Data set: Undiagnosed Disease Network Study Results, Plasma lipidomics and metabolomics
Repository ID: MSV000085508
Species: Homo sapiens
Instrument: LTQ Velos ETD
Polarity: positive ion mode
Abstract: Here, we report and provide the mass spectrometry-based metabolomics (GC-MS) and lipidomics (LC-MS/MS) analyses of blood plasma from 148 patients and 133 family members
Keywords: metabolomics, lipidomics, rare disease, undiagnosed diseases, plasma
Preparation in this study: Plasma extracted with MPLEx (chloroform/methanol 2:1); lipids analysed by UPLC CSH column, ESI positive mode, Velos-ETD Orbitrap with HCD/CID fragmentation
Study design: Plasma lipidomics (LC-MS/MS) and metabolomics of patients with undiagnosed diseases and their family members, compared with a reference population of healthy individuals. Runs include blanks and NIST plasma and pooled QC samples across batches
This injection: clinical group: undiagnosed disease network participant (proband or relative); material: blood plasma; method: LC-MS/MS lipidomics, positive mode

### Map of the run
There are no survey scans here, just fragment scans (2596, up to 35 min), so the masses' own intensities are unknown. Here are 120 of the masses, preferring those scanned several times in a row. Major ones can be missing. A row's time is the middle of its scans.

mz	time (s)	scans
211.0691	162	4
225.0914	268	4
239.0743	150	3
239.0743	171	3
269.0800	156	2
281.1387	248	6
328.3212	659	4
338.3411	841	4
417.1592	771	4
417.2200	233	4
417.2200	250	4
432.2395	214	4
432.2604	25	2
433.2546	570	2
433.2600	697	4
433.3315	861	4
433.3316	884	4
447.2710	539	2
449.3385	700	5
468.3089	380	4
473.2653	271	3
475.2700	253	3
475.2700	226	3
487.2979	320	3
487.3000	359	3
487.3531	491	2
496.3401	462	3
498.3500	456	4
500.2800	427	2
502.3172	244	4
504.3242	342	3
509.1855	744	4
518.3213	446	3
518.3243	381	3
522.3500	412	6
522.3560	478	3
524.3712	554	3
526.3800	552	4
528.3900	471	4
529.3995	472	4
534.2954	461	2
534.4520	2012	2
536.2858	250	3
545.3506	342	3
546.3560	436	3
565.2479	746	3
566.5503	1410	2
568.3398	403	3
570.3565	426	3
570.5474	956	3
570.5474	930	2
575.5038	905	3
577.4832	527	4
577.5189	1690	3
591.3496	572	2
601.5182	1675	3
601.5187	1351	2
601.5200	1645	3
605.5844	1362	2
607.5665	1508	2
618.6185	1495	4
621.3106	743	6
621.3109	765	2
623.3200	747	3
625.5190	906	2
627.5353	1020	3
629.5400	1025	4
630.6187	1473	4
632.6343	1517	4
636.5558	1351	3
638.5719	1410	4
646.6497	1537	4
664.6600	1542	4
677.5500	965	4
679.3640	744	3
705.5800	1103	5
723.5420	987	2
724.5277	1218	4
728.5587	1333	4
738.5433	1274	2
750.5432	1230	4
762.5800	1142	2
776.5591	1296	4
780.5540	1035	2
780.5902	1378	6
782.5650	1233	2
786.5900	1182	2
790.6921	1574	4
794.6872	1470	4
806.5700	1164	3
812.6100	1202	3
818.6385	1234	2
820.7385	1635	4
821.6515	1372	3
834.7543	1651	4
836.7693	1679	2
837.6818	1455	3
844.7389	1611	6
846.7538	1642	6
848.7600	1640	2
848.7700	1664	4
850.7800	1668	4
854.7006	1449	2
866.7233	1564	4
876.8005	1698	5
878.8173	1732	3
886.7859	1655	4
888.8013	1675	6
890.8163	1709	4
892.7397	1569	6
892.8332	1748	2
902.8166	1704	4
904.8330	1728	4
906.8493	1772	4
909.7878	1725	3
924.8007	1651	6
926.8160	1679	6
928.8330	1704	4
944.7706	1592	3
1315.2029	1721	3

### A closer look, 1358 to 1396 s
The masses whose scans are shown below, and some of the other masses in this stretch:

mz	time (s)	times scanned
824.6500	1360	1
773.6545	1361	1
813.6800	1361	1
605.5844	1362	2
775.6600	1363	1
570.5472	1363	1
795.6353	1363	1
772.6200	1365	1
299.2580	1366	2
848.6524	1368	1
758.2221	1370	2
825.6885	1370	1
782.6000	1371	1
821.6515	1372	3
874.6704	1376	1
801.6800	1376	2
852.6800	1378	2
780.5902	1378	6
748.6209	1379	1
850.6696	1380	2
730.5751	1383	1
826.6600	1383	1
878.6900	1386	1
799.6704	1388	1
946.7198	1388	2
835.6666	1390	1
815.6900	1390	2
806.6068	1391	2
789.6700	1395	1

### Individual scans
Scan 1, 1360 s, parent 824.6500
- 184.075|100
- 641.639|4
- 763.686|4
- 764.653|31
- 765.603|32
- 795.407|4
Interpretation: ether phosphatidylcholine; PC O-40:4; C48H90NO7P; [M+H]+.
Peaks:
  m/z 765.603 C45H84NO6P+•

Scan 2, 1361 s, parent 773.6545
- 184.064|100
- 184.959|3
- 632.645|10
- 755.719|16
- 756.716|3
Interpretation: Tentative composition C44H90N2O6P+.

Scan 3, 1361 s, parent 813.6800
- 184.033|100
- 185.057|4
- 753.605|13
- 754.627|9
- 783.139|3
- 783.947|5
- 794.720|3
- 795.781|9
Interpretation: Tentative composition C47H94N2O6P+. A better scan would help confirm this. Some main peaks are unassigned, so the spectrum may be mixed.

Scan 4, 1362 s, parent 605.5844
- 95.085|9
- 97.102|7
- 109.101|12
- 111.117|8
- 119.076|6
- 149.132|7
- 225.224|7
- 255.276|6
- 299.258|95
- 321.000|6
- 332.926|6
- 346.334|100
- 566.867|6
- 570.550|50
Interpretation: Reads as inorganic or metal-containing ion. A better scan would help confirm this.

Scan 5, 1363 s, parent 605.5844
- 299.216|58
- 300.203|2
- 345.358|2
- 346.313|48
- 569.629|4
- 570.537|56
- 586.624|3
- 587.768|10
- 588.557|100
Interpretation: Reads as inorganic or metal-containing ion. A better scan would help confirm this.

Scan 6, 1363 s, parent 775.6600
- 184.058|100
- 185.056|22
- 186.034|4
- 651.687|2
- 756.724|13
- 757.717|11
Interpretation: Tentative composition C44H90N2O6P+. What was isolated is the M+2 isotope of that ion.

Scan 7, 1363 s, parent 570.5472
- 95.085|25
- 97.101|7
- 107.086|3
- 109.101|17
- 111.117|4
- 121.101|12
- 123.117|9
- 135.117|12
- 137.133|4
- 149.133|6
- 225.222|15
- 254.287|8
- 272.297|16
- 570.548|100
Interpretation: By mass alone: 149.133 C11H17+, 137.133 C10H17+, 135.117 C10H15+, 123.117 C9H15+, 121.101 C9H13+, 111.117 C8H15+, 109.101 C8H13+, 107.086 C8H11+, 97.101 C7H13+, 95.085 C7H11+.

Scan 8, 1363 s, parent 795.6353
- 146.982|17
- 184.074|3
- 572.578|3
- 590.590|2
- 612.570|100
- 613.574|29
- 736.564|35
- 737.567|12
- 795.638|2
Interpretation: Likely formula C44H89N2O6P ([M+Na]+, ion C44H89N2NaO6P+). Class: Sphingolipids.
Peaks:
  m/z 795.638 C44H89N2NaO6P+ (precursor)
  m/z 736.564 C41H80NNaO6P+ (C3H9N lost)
  m/z 146.982 C2H5NaO4P+

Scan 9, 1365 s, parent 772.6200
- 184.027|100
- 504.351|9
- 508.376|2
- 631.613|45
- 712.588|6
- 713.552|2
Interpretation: The ion is C44H87NO7P+. A better scan would help confirm this. Some main peaks are unassigned, so the spectrum may be mixed.

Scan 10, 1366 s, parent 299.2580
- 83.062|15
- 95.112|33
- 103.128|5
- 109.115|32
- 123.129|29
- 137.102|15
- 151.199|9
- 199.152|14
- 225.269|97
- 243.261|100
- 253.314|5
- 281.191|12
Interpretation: Tentative composition C18H35O3+. A better scan would help confirm this.

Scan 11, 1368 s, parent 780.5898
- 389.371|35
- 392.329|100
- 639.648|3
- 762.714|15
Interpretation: Tentative composition C45H83NO7P+. Class: Glycerophospholipids.
Peaks:
  m/z 392.329 C21H47NO3P+

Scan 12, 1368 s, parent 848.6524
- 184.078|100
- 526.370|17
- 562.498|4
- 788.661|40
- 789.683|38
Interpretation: Tentative composition C50H91NO7P+.

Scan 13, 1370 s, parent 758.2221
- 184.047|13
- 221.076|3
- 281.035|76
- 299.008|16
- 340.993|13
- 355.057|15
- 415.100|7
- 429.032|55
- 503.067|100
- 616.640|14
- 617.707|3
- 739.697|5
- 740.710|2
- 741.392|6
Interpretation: Reads as siloxane background ion. A better scan would help confirm this.

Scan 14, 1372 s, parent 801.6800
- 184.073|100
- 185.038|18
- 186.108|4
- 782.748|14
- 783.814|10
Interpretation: Level 3: SM 41:1;O2 | C46H93N2O6P | [M+H]+.
Peaks:
  m/z 184.073 C5H15NO4P+

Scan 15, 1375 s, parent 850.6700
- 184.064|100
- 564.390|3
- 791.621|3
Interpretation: Tentatively the lipid PC 42:3 (C50H94NO8P, [M+H-H2O]+). A better scan would help confirm this.

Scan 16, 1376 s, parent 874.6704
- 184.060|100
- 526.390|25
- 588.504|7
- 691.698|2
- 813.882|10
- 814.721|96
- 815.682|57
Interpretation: Tentative composition C52H93NO7P+. A better scan would help confirm this.

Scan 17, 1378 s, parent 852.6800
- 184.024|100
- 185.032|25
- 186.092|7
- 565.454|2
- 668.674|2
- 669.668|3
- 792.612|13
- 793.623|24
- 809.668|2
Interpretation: Tentative composition C50H95NO7P+. A better scan would help confirm this.

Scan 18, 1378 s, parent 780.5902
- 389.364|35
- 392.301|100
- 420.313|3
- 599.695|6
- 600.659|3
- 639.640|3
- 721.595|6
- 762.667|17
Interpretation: Tentative composition C45H83NO7P+.

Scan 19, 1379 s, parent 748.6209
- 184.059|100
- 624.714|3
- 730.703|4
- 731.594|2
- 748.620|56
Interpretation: Tentative composition C42H87NO7P+. A better scan would help confirm this.

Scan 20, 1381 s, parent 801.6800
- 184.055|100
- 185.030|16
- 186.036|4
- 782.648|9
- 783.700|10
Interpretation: Tentative composition C46H92N2O6P+. What was isolated is the M+2 isotope of that ion.

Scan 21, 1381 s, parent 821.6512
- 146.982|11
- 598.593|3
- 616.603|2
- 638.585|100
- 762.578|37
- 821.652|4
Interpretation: Likely formula C46H91N2O6P ([M+Na]+, ion C46H91N2NaO6P+). Class: Sphingolipids.
Peaks:
  m/z 821.652 C46H91N2NaO6P+ (precursor)
  m/z 762.578 C43H82NNaO6P+ (C3H9N lost)
  m/z 146.982 C2H5NaO4P+

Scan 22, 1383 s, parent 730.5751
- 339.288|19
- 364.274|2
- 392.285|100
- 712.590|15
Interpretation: The ion is C41H81NO7P+. Class: Glycerophospholipids.
Peaks:
  m/z 339.288 C21H39O3+

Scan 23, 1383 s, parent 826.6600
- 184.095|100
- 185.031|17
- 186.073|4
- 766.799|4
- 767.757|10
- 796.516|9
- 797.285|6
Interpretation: Tentative composition C48H91NO7P+. What was isolated is the M+2 isotope of that ion.

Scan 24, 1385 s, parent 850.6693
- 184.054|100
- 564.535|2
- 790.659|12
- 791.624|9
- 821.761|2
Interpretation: The ion is C50H93NO7P+. A better scan would help confirm this. Some main peaks are unassigned, so the spectrum may be mixed.

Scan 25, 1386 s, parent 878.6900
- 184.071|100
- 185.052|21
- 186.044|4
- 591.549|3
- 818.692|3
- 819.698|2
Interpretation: Tentative composition C52H95NO7P+. What was isolated is the M+2 isotope of that ion.

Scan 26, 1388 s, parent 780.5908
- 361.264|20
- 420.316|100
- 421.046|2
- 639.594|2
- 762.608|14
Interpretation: Tentative composition C45H83NO7P+. Class: Glycerophospholipids. A better scan would help confirm this.

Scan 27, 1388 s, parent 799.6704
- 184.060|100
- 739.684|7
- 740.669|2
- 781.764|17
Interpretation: Tentative composition C46H92N2O6P+. A better scan would help confirm this.

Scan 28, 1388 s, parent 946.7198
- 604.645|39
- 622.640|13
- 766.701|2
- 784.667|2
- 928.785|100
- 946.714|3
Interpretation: The ion is C52H100NO13+. A better scan would help confirm this. Some main peaks are unassigned, so the spectrum may be mixed.

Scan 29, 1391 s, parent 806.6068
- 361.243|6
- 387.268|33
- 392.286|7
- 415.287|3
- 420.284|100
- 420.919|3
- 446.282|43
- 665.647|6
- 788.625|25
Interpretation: The ion is C47H85NO7P+. A better scan would help confirm this.

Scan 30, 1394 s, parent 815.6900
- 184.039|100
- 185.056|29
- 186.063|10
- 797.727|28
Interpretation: Tentatively the lipid SM 42:2;O2 (C47H93N2O6P, [M+H]+). What was isolated is the M+2 isotope of that ion.

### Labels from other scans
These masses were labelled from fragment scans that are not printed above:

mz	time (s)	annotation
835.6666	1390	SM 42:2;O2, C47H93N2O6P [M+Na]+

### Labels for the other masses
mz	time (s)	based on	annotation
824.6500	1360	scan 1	PC O-40:4, C48H90NO7P [M+H]+
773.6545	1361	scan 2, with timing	probably [M+H]+ of the molecule that gives 795.6353 (C44H89N2O6P)
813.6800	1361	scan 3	tentatively C47H94N2O6P+ (the spectrum may be mixed)
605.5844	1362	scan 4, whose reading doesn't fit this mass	unlabelled
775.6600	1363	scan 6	perhaps an isotope peak of C44H90N2O6P+
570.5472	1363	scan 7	unlabelled
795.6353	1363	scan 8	probably C44H89N2O6P [M+Na]+
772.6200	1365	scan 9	probably C44H87NO7P+ (the spectrum may be mixed)
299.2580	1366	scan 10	tentatively C18H35O3+
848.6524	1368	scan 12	tentatively C50H91NO7P+
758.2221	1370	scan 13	probably a siloxane background ion
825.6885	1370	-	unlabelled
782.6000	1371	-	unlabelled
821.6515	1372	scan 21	probably C46H91N2O6P [M+Na]+
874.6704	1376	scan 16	tentatively C52H93NO7P+
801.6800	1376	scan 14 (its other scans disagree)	SM 41:1;O2, C46H93N2O6P [M+H]+
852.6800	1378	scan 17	tentatively C50H95NO7P+
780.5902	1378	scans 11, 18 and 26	tentatively C45H83NO7P+
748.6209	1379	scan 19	tentatively C42H87NO7P+
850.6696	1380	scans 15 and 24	tentatively PC 42:3, C50H94NO8P [M+H-H2O]+
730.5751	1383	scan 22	C41H81NO7P+
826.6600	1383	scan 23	perhaps an isotope peak of C48H91NO7P+
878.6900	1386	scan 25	perhaps an isotope peak of C52H95NO7P+
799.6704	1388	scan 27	tentatively C46H92N2O6P+
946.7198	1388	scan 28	probably C52H100NO13+ (the spectrum may be mixed)
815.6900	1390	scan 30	perhaps an isotope peak of C47H94N2O6P+
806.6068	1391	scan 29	probably C47H85NO7P+
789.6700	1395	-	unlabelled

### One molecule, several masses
- At 1363 s, 2 masses probably come from one molecule, C44H89N2O6P: 795.6353 [M+Na]+ and 773.6545 [M+H]+.